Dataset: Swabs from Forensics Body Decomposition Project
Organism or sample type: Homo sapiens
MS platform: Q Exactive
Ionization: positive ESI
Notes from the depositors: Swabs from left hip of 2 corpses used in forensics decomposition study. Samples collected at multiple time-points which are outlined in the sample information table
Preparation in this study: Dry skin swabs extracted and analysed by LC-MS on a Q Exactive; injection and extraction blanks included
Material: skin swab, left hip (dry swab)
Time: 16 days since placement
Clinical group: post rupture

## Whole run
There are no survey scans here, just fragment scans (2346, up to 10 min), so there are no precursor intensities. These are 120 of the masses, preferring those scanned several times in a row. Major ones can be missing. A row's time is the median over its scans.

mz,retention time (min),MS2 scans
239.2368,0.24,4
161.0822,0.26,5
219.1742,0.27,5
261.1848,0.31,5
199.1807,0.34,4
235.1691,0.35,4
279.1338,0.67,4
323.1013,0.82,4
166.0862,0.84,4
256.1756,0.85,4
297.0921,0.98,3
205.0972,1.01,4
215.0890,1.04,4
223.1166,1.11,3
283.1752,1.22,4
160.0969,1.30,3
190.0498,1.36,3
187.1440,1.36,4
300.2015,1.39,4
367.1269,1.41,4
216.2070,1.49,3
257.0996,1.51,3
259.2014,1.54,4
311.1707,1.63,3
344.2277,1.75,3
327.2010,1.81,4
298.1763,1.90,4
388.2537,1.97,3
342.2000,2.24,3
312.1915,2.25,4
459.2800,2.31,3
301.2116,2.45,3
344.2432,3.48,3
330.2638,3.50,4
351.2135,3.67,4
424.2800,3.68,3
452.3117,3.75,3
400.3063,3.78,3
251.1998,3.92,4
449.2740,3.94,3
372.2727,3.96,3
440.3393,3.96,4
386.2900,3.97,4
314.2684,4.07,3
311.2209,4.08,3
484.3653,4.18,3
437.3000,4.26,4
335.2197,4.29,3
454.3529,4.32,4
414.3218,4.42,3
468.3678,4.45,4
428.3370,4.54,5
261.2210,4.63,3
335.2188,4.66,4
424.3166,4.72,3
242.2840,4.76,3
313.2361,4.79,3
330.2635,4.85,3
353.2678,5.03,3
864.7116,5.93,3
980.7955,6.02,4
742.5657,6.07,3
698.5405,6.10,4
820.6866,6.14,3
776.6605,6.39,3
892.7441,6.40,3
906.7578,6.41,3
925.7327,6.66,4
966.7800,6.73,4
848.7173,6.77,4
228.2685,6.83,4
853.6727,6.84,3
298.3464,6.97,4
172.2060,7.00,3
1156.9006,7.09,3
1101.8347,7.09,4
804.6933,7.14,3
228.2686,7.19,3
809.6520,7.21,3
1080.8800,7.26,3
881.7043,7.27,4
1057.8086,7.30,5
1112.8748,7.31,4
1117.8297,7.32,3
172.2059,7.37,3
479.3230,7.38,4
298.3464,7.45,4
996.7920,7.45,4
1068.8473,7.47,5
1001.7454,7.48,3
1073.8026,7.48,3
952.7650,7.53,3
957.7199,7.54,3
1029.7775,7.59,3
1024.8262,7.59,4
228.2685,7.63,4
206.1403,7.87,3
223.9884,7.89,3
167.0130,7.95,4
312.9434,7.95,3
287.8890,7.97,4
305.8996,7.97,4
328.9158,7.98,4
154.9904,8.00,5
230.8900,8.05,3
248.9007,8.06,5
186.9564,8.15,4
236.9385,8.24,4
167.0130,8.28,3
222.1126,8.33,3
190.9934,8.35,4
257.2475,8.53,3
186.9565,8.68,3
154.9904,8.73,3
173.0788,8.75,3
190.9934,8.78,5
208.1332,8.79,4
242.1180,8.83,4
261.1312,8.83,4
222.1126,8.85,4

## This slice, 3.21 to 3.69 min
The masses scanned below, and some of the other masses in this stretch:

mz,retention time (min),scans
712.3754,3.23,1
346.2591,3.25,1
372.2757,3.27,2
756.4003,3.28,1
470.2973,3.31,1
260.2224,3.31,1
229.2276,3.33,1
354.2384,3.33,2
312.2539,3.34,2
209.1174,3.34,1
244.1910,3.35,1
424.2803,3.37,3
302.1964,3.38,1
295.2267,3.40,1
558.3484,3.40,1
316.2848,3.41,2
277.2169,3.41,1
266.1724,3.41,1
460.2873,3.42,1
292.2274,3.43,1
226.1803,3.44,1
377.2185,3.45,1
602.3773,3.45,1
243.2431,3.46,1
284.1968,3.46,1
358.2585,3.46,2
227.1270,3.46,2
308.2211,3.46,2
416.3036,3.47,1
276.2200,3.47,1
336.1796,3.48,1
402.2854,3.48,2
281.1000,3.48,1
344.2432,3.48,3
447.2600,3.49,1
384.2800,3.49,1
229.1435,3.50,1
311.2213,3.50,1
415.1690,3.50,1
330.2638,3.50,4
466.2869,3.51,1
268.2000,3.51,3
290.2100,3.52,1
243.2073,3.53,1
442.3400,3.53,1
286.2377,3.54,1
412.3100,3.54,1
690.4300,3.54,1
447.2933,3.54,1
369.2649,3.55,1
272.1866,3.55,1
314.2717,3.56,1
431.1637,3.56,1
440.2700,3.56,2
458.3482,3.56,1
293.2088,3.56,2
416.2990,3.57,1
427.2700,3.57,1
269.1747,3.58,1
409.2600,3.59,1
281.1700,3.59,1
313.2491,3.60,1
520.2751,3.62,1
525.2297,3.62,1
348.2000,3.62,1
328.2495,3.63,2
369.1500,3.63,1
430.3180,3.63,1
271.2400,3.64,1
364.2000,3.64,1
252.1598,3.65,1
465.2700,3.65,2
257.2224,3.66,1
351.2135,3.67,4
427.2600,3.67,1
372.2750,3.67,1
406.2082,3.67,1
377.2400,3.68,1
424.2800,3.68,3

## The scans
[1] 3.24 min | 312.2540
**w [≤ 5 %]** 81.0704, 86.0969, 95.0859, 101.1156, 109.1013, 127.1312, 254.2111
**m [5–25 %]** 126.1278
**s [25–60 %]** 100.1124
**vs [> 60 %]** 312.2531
Best ion formula, uncertain: C18H34NO3+. Confidence 0.74.
Peaks:
  81.0704 C6H9+
  86.0969 C5H12N+
  95.0859 C7H11+
  100.1124 C6H14N+
  109.1013 C8H13+
  126.1278 C8H16N+
  254.2111 C15H28NO2+
  312.2531 C18H34NO3+ (precursor)

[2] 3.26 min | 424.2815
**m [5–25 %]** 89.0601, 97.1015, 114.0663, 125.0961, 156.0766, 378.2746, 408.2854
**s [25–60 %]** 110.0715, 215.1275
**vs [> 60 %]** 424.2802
Formula candidates: C22H38N3O5+, score 0.66. If right, neutral C22H37N3O5, [M+H]+. Assuming C22H38N3O5+: assigned product ions: 378.2746 C21H36N3O3+, 215.1275 C11H19O4+, 156.0766 C6H10N3O2+, 125.0961 C8H13O+, 114.0663 C4H8N3O+, 110.0715 C5H8N3+, 97.1015 C7H13+. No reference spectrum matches.

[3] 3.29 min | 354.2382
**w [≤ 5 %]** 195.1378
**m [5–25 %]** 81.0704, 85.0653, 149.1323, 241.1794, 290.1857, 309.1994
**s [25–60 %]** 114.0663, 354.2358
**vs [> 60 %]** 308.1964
Formula C18H31N3O4 ([M+H]+), rings plus double bonds: 5. No structure assigned.
Peaks:
  81.0704 C6H9+
  85.0653 C5H9O+
  114.0663 C4H8N3O+
  149.1323 C11H17+
  195.1378 C12H19O2+
  241.1794 C14H25O3+
  290.1857 C16H24N3O2+
  308.1964 C16H26N3O3+
  354.2358 C18H32N3O4+ (precursor)

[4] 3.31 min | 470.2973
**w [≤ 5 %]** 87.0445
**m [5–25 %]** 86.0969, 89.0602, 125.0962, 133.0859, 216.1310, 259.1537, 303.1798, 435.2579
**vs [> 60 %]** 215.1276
Likely formula C21H40O10 ([M+NH4]+, ion C21H44NO10+). Confidence 0.94.
Possible structures for C21H40O10 [M+NH4]+ (probability):
  O=C(O)CCCCCCCC(=O)OCCOCCOCCOCCOCCOCCO (in silico), p=19%
  something else, p=81%
Peaks:
  87.0445 C4H7O2+
  89.0602 C4H9O2+
  125.0962 C8H13O+
  133.0859 C6H13O3+
  215.1276 C11H19O4+
  435.2579 C21H39O9+

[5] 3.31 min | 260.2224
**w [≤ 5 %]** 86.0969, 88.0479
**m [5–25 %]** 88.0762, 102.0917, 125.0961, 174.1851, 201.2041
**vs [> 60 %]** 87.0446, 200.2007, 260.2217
Likely formula C14H29NO3 ([M+H]+, ion C14H30NO3+). Confidence 0.88.
Possible structures for C14H29NO3 [M+H]+ (probability):
  CCCCCCCCN(CCO)CCOC(C)=O (in silico), p=15%
  something else, p=85%
Peaks:
  86.0969 C5H12N+
  87.0446 C4H7O2+
  88.0762 C4H10NO+
  102.0917 C5H12NO+
  125.0961 C8H13O+
  174.1851 C10H24NO+
  200.2007 C12H26NO+
  260.2217 C14H30NO3+ (precursor)

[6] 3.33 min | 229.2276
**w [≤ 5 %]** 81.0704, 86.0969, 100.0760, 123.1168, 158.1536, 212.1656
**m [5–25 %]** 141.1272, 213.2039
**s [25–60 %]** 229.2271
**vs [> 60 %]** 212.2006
Likely formula C13H28N2O ([M+H]+, ion C13H29N2O+). Confidence 0.99. Class: Carboximidic acids and derivatives.
Possible structures for C13H28N2O [M+H]+ (probability):
  N-(4-aminobutyl)nonanamide, CCCCCCCCC(=O)NCCCCN (in silico), p=12%
  something else, p=88%
Peaks:
  100.0760 C5H10NO+
  141.1272 C9H17O+
  212.2006 C13H26NO+
  229.2271 C13H29N2O+ (precursor)

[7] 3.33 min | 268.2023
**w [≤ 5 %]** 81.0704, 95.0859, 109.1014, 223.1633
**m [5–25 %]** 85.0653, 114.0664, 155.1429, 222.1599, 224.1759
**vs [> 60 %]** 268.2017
Formula candidates: C14H26N3O2+, score 0.76. If right, neutral C14H25N3O2, [M+H]+. Assuming C14H26N3O2+: assigned product ions: 224.1759 C12H22N3O+, 222.1599 C12H20N3O+, 155.1429 C10H19O+, 114.0664 C4H8N3O+, 109.1014 C8H13+, 95.0859 C7H11+, 85.0653 C5H9O+, 81.0704 C6H9+. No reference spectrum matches.

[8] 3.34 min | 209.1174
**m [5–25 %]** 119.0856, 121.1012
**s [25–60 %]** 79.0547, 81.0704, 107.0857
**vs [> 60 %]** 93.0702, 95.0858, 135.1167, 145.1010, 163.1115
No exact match. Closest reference: Dihydroactinidiolide, CC1(C)CCCC2(C)OC(=O)C=C12 ([M+H]+ 181.1223), shifted by +27.9949 (+CO). 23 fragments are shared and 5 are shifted. Ion C12H17O3+, neutral C12H16O3. The formula is firmer than the structure.
Peaks:
  79.0547 C6H7+
  81.0704 C6H9+
  93.0702 C7H9+
  95.0858 C7H11+
  107.0857 C8H11+
  119.0856 C9H11+
  121.1012 C9H13+
  135.1167 C10H15+
  145.1010 C11H13+
  163.1115 C11H15O+

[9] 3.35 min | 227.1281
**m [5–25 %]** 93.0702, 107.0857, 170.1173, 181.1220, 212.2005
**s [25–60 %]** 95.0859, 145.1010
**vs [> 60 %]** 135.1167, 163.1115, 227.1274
Likely formula C12H18O4 ([M+H]+, ion C12H19O4+). Confidence 0.91.
Peaks:
  93.0702 C7H9+
  95.0859 C7H11+
  107.0857 C8H11+
  135.1167 C10H15+
  145.1010 C11H13+
  163.1115 C11H15O+
  181.1220 C11H17O2+
  227.1274 C12H19O4+ (precursor)

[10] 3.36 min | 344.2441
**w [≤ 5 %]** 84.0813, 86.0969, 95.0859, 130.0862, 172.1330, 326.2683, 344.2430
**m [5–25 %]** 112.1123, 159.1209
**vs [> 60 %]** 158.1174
Best ion formula, uncertain: C18H34NO5+. Confidence 0.60.
Peaks:
  112.1123 C7H14N+
  158.1174 C8H16NO2+
  344.2430 C18H34NO5+ (precursor)

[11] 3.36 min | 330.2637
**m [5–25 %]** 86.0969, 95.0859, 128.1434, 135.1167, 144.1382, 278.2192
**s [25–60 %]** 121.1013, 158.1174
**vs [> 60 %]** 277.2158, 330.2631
The ion is C18H36NO4+. Confidence 1.00.
Peaks:
  95.0859 C7H11+
  121.1013 C9H13+
  135.1167 C10H15+
  158.1174 C8H16NO2+
  277.2158 C18H29O2+
  330.2631 C18H36NO4+ (precursor)

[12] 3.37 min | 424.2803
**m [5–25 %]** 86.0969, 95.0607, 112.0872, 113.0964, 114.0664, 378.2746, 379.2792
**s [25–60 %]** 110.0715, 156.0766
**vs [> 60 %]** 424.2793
Best ion formula, uncertain: C22H38N3O5+. This scan alone may not settle the call. Confidence 0.66.
Peaks:
  86.0969 C5H12N+
  95.0607 C5H7N2+
  110.0715 C5H8N3+
  112.0872 C5H10N3+
  113.0964 C7H13O+
  114.0664 C4H8N3O+
  156.0766 C6H10N3O2+
  378.2746 C21H36N3O3+
  424.2793 C22H38N3O5+ (precursor)

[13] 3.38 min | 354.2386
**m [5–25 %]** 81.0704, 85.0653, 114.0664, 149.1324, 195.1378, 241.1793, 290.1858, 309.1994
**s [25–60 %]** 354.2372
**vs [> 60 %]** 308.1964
Neutral losses: C2H6O to 308.1964. Formula candidates: C18H32N3O4+, score 0.55. If right, neutral C18H31N3O4, [M+H]+. Assuming C18H32N3O4+: assigned ions: 308.1964 C16H26N3O3+, 290.1858 C16H24N3O2+, 241.1793 C14H25O3+, 195.1378 C12H19O2+, 149.1324 C11H17+, 114.0664 C4H8N3O+, 85.0653 C5H9O+, 81.0704 C6H9+. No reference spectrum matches.

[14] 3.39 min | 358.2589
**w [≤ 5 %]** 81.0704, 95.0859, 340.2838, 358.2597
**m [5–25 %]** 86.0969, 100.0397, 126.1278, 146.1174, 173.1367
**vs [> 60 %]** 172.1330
Best ion formula, uncertain: C19H36NO5+. This scan alone may not settle the call. Confidence 0.73.
Peaks:
  86.0969 C5H12N+
  100.0397 C4H6NO2+
  126.1278 C8H16N+
  146.1174 C7H16NO2+
  172.1330 C9H18NO2+
  358.2597 C19H36NO5+ (precursor)

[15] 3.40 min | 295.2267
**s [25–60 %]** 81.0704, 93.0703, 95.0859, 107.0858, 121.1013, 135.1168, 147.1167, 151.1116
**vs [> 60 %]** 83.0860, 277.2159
Neutral losses: H2O to 277.2159. Low-mass fragments fit 147.1167 C11H15+, 135.1168 C10H15+, 121.1013 C9H13+, 107.0858 C8H11+, 95.0859 C7H11+, 93.0703 C7H9+, 83.0860 C6H11+, 81.0704 C6H9+. No confident formula. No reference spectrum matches.

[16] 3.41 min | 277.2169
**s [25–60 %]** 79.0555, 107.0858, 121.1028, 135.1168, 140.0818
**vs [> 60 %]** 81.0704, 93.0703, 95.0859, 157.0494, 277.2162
Low-mass fragments fit 135.1168 C10H15+, 107.0858 C8H11+, 95.0859 C7H11+, 93.0703 C7H9+, 81.0704 C6H9+. No confident formula. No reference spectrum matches.

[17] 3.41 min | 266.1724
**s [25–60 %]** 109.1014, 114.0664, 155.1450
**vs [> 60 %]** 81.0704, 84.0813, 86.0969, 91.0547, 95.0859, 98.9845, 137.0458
Low-mass fragments fit 109.1014 C8H13+, 95.0859 C7H11+, 86.0969 C5H12N+, 84.0813 C5H10N+, 81.0704 C6H9+. Often a marker: 86.0969 (leucine or isoleucine immonium), 84.0813 (lysine or pipecolate immonium); isomers are possible. No confident formula. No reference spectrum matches.

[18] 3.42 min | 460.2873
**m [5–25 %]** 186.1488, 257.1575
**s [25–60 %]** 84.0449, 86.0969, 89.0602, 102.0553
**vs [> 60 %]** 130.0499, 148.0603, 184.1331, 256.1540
Formula candidates: C23H42NO8+, score 0.56. Assuming C23H42NO8+: fragments: 256.1540 C13H22NO4+, 186.1488 C10H20NO2+, 184.1331 C10H18NO2+, 148.0603 C5H10NO4+, 130.0499 C5H8NO3+, 102.0553 C4H8NO2+, 89.0602 C4H9O2+, 86.0969 C5H12N+, 84.0449 C4H6NO+. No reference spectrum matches.

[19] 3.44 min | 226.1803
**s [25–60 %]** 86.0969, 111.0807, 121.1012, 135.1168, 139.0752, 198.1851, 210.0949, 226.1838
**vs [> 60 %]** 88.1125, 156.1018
Neutral losses: CO to 198.1851, C3H9NO2 to 135.1168. Formula candidates: C13H24NO2+, score 0.65. Assuming C13H24NO2+: fragment formulas: 198.1851 C12H24NO+, 156.1018 C8H14NO2+, 139.0752 C8H11O2+, 135.1168 C10H15+, 121.1012 C9H13+, 111.0807 C7H11O+, 88.1125 C5H14N+, 86.0969 C5H12N+. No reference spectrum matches.

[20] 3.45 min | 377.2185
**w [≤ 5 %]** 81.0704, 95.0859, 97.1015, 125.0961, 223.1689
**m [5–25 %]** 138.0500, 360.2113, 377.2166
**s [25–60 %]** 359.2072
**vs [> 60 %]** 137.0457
Formula candidates: C19H29N4O4+, score 0.33. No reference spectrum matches.

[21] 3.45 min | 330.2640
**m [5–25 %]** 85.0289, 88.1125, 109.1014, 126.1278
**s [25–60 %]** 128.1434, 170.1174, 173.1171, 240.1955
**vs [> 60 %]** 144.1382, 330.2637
The ion is C18H36NO4+. This scan alone may not settle the call. Confidence 0.95.
Peaks:
  85.0289 C4H5O2+
  88.1125 C5H14N+
  109.1014 C8H13+
  126.1278 C8H16N+
  128.1434 C8H18N+
  144.1382 C8H18NO+
  170.1174 C9H16NO2+
  173.1171 C9H17O3+
  240.1955 C14H26NO2+
  330.2637 C18H36NO4+ (precursor)

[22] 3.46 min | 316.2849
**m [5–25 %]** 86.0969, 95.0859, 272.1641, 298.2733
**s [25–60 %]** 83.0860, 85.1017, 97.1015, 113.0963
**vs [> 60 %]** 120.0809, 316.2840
Best ion formula, uncertain: C18H38NO3+. Confidence 0.82.
Peaks:
  83.0860 C6H11+
  85.1017 C6H13+
  95.0859 C7H11+
  97.1015 C7H13+
  113.0963 C7H13O+
  298.2733 C18H36NO2+
  316.2840 C18H38NO3+ (precursor)

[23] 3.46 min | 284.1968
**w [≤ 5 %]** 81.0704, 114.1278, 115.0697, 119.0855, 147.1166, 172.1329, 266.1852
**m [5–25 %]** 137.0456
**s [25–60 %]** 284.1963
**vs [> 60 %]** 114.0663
Formula candidates: C14H26N3O3+, score 0.84. If right, neutral C14H25N3O3, [M+H]+. Assuming C14H26N3O3+: fragment formulas: 114.1278 C7H16N+, 114.0663 C4H8N3O+. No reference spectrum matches.

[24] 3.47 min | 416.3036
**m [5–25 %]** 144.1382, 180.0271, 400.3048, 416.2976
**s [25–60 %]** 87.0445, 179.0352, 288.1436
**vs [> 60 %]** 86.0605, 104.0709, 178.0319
Low-mass fragments fit 104.0709 C4H10NO2+, 87.0445 C4H7O2+, 86.0605 C4H8NO+. No confident formula. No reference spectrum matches.

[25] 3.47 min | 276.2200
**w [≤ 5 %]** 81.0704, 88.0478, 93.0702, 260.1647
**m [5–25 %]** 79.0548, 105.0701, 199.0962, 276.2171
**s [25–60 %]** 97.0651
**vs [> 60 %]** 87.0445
No confident formula. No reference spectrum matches.

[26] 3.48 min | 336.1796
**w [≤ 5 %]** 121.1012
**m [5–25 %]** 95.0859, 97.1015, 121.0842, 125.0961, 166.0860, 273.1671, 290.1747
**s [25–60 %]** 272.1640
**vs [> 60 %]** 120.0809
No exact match. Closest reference: 3-hydroxynonanoyl phenylalanine, CCCCCCC(O)CC(=O)NC(Cc1ccccc1)C(=O)O ([M+H]+ 322.2013), shifted by +13.9793 (+O -H2). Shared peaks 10, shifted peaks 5. So [M+H]+ of C18H25NO5. The formula is firmer than the structure.
Peaks:
  95.0859 C7H11+
  97.1015 C7H13+
  120.0809 C8H10N+
  121.1012 C9H13+
  125.0961 C8H13O+
  166.0860 C9H12NO2+
  272.1640 C17H22NO2+
  290.1747 C17H24NO3+

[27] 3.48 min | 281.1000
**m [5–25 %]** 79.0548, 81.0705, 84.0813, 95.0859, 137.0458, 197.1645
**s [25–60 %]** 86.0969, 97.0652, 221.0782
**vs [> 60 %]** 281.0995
Low-mass fragments fit 97.0652 C6H9O+, 95.0859 C7H11+, 86.0969 C5H12N+, 84.0813 C5H10N+, 81.0705 C6H9+, 79.0548 C6H7+. Often a marker: 86.0969 (leucine or isoleucine immonium), 84.0813 (lysine or pipecolate immonium); isomers are possible. No confident formula. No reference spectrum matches.

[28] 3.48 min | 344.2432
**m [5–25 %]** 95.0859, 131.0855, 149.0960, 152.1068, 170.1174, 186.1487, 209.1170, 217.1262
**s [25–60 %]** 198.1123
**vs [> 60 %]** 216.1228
Likely formula C18H33NO5 ([M+H]+, ion C18H34NO5+). Confidence 0.82. Class: Carboxylic acids and derivatives.
Peaks:
  95.0859 C7H11+
  131.0855 C10H11+
  149.0960 C10H13O+
  152.1068 C9H14NO+
  170.1174 C9H16NO2+
  186.1487 C10H20NO2+
  198.1123 C10H16NO3+
  216.1228 C10H18NO4+

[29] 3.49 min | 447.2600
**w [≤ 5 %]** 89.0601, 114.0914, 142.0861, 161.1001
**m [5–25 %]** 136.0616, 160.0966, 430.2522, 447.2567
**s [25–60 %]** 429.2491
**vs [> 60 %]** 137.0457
Neutral losses: H2O to 429.2491. Formula candidates: C23H35N4O5+, score 0.52. If right, neutral C23H34N4O5, [M+H]+. Assuming C23H35N4O5+: fragments: 429.2491 C23H33N4O4+, 160.0966 C7H14NO3+, 142.0861 C7H12NO2+, 137.0457 C5H5N4O+. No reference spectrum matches.

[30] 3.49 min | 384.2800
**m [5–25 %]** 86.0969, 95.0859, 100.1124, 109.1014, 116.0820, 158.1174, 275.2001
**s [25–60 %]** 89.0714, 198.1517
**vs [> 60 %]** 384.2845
Low-mass fragments fit 109.1014 C8H13+, 100.1124 C6H14N+, 95.0859 C7H11+, 89.0714 C3H9N2O+, 86.0969 C5H12N+. Often a marker: 86.0969 (leucine or isoleucine immonium); isomers are possible. No confident formula. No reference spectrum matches.

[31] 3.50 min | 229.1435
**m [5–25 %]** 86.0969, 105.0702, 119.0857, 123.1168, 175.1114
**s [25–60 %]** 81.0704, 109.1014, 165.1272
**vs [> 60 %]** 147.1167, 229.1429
Neutral losses: 3 H2O to 175.1114, CH2O2 + H2O to 165.1272. Low-mass fragments fit 123.1168 C9H15+, 109.1014 C8H13+, 86.0969 C5H12N+, 81.0704 C6H9+. Often a marker: 86.0969 (leucine or isoleucine immonium); isomers are possible. No confident formula. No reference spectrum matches.

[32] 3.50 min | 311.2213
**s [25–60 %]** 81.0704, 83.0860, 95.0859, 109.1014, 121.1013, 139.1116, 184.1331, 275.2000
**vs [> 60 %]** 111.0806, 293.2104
Formula only (level 4): ion C18H31O4+; adduct uncertain.
Peaks:
  81.0704 C6H9+
  83.0860 C6H11+
  95.0859 C7H11+
  109.1014 C8H13+
  111.0806 C7H11O+
  121.1013 C9H13+
  139.1116 C9H15O+
  275.2000 C18H27O2+
  293.2104 C18H29O3+

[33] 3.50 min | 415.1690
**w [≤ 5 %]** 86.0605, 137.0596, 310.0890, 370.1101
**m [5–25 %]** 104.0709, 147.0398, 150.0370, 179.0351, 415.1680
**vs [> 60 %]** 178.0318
[M+H]+ of Diltiazem (C22H26N2O4S); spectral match. COc1ccc(C2Sc3ccccc3N(CCN(C)C)C(=O)C2OC(C)=O)cc1.
Peaks:
  137.0596 C8H9O2+
  150.0370 C8H8NS+
  178.0318 C9H8NOS+
  310.0890 C18H16NO2S+
  370.1101 C20H20NO4S+
  415.1680 C22H27N2O4S+ (precursor)

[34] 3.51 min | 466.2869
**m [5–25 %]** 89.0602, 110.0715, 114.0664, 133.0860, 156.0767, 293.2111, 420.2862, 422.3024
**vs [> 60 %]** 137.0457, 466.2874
Low-mass fragments fit 156.0767 C6H10N3O2+, 89.0602 C4H9O2+. Often a marker: 89.0602 (polyethylene glycol unit); isomers are possible. No confident formula. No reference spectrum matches.

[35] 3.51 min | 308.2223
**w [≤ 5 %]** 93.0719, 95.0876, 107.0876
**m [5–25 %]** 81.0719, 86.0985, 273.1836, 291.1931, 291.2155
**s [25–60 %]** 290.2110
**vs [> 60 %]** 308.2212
Likely formula C18H29NO3 ([M+H]+, ion C18H30NO3+). This scan alone may not settle the call. Confidence 0.81.
Possible structures for C18H29NO3 [M+H]+ (probability):
  1-hydroxy-12-(5-hydroxy-6-methylpyridin-2-yl)dodecan-6-one, Cc1nc(CCCCCCC(=O)CCCCCO)ccc1O, p=5%
  12-(4-hydroxyanilino)dodecanoic acid, O=C(O)CCCCCCCCCCCNc1ccc(O)cc1, p=3%
  O=C(O)CC1(CN2CC3(CCCCC3)CC2=O)CCCCC1, p=3%
  something else, p=89%
Peaks:
  290.2110 C18H28NO2+
  308.2212 C18H30NO3+ (precursor)

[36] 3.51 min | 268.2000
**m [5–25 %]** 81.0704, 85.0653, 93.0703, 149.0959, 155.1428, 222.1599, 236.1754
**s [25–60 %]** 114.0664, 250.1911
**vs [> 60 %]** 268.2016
Neutral losses: H2O to 250.1911, CH4O to 236.1754, C2H6O to 222.1599. Formula candidates: C14H26N3O2+, score 0.81. If right, neutral C14H25N3O2, [M+H]+. Assuming C14H26N3O2+: assigned ions: 250.1911 C14H24N3O+, 236.1754 C13H22N3O+, 222.1599 C12H20N3O+, 155.1428 C10H19O+, 149.0959 C10H13O+, 114.0664 C4H8N3O+, 93.0703 C7H9+, 85.0653 C5H9O+, 81.0704 C6H9+. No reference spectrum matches.

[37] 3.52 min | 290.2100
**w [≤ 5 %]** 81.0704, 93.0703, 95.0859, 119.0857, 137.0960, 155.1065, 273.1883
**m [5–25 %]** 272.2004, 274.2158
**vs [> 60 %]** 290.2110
Best ion formula, uncertain: C18H28NO2+. Confidence 0.70.
Peaks:
  81.0704 C6H9+
  93.0703 C7H9+
  95.0859 C7H11+
  119.0857 C9H11+
  137.0960 C9H13O+
  155.1065 C9H15O2+
  272.2004 C18H26NO+
  290.2110 C18H28NO2+ (precursor)

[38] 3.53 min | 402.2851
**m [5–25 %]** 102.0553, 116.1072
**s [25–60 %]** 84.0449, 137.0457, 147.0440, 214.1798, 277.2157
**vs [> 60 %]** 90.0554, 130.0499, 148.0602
Likely formula C21H39NO6 ([M+H]+, ion C21H40NO6+). Confidence 0.83.
Possible structures for C21H39NO6 [M+H]+ (probability):
  CCCCCCCC(O)CCCCCCCC(=O)NC(CCC(=O)O)C(=O)O (in silico), p=10%
  2-(16-hydroxyhexadecanoylamino)pentanedioic acid, O=C(O)CCC(NC(=O)CCCCCCCCCCCCCCCO)C(=O)O, p=9%
  3-hydroxyhexadecanoyl glutamic acid, CCCCCCCCCCCCCC(O)CC(=O)NC(CCC(=O)O)C(=O)O (in silico), p=4%
  something else, p=77%
Peaks:
  84.0449 C4H6NO+
  90.0554 C3H8NO2+
  102.0553 C4H8NO2+
  116.1072 C6H14NO+
  130.0499 C5H8NO3+
  147.0440 C9H7O2+
  148.0602 C5H10NO4+
  214.1798 C12H24NO2+
  277.2157 C18H29O2+

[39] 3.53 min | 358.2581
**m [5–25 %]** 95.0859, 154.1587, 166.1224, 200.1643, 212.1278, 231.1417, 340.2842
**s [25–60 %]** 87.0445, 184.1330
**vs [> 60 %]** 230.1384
Best ion formula, uncertain: C19H36NO5+. Confidence 0.81.
Peaks:
  87.0445 C4H7O2+
  95.0859 C7H11+
  154.1587 C10H20N+
  166.1224 C10H16NO+
  184.1330 C10H18NO2+
  200.1643 C11H22NO2+
  212.1278 C11H18NO3+
  230.1384 C11H20NO4+

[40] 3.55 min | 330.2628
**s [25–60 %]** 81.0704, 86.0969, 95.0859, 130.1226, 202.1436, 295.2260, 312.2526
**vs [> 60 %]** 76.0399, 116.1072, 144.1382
The ion is C18H36NO4+. Confidence 0.99.
Peaks:
  76.0399 C2H6NO2+
  81.0704 C6H9+
  86.0969 C5H12N+
  95.0859 C7H11+
  116.1072 C6H14NO+
  130.1226 C7H16NO+
  144.1382 C8H18NO+
  202.1436 C10H20NO3+
  295.2260 C18H31O3+
  312.2526 C18H34NO3+

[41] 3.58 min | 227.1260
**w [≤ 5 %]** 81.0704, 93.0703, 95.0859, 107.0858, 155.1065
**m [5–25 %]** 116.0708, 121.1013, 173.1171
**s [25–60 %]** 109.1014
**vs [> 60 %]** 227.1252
Low-mass fragments fit 121.1013 C9H13+. No confident formula. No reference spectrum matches.

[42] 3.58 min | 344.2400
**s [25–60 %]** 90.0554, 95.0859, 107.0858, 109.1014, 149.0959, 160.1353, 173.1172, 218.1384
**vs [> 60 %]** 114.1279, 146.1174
Low-mass fragments fit 114.1279 C7H16N+, 109.1014 C8H13+, 107.0858 C8H11+, 95.0859 C7H11+, 90.0554 C3H8NO2+. No confident formula. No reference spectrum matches.

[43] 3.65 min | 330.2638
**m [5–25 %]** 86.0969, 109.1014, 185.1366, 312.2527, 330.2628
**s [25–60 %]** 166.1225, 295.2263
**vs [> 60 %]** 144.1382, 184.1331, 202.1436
The ion is C18H36NO4+. Confidence 0.98.
Peaks:
  86.0969 C5H12N+
  109.1014 C8H13+
  144.1382 C8H18NO+
  166.1225 C10H16NO+
  184.1331 C10H18NO2+
  202.1436 C10H20NO3+
  295.2263 C18H31O3+
  312.2527 C18H34NO3+
  330.2628 C18H36NO4+ (precursor)

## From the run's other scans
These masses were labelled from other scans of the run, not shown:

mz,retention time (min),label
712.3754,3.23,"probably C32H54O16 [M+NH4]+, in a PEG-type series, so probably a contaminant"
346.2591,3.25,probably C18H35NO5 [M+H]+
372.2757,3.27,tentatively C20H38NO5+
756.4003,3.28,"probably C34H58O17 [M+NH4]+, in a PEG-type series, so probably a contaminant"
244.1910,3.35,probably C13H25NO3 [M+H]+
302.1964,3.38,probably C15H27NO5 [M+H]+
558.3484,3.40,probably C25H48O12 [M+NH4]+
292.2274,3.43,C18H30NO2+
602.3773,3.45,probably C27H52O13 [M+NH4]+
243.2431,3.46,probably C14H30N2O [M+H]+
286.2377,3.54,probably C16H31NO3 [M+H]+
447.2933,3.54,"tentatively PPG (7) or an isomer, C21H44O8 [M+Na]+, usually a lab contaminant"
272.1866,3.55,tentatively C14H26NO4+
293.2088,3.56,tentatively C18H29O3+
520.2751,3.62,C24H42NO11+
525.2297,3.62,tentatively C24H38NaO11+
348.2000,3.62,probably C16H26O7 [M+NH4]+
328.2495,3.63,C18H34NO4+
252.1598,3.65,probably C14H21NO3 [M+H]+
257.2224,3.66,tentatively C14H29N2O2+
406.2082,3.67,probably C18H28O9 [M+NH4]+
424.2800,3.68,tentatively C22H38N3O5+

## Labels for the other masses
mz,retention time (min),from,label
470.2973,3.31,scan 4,probably C21H40O10 [M+NH4]+
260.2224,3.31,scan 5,probably C14H29NO3 [M+H]+
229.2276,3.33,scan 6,probably C13H28N2O [M+H]+
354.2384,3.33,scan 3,probably C18H31N3O4 [M+H]+
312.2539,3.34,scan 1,tentatively C18H34NO3+
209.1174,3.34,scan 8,probably C12H16O3 [M+H]+
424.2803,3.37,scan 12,tentatively C22H38N3O5+
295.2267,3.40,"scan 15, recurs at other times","no label (perhaps background, or a peak's tail)"
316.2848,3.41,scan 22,tentatively C18H38NO3+
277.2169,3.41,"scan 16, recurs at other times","no label (perhaps background, or a peak's tail)"
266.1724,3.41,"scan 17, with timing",probably [M+Na]+ of the molecule that gives 244.1910 (C13H25NO3)
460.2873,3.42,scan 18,no label
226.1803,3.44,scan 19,no label
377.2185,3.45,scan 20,no label
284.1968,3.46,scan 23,no label
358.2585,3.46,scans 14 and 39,tentatively C19H36NO5+
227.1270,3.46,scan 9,probably C12H18O4 [M+H]+
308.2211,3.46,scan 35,probably C18H29NO3 [M+H]+
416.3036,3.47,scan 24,no label
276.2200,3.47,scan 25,no label
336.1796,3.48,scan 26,probably C18H25NO5 [M+H]+
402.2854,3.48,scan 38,probably C21H39NO6 [M+H]+
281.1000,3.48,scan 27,no label
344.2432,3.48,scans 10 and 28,probably C18H33NO5 [M+H]+
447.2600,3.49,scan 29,no label
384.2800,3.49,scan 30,no label
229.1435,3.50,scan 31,no label
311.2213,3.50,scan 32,C18H31O4+
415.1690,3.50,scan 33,"putatively Diltiazem, C22H26N2O4S [M+H]+"
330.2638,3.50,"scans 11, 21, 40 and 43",C18H36NO4+
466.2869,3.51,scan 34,no label
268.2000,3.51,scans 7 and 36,no label
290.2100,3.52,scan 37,tentatively C18H28NO2+
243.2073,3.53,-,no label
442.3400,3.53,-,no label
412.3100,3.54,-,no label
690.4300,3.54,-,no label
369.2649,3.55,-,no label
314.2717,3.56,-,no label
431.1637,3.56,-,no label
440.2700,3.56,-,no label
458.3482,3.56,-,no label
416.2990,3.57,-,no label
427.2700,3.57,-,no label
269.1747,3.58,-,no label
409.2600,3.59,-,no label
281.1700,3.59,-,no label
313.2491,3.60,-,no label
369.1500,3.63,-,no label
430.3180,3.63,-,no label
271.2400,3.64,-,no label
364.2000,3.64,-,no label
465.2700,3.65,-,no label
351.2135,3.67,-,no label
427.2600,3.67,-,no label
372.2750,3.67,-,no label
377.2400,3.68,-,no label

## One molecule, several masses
- At 3.35 min, 2 masses probably come from one molecule, C13H25NO3: 244.1910 [M+H]+ and 266.1724 [M+Na]+.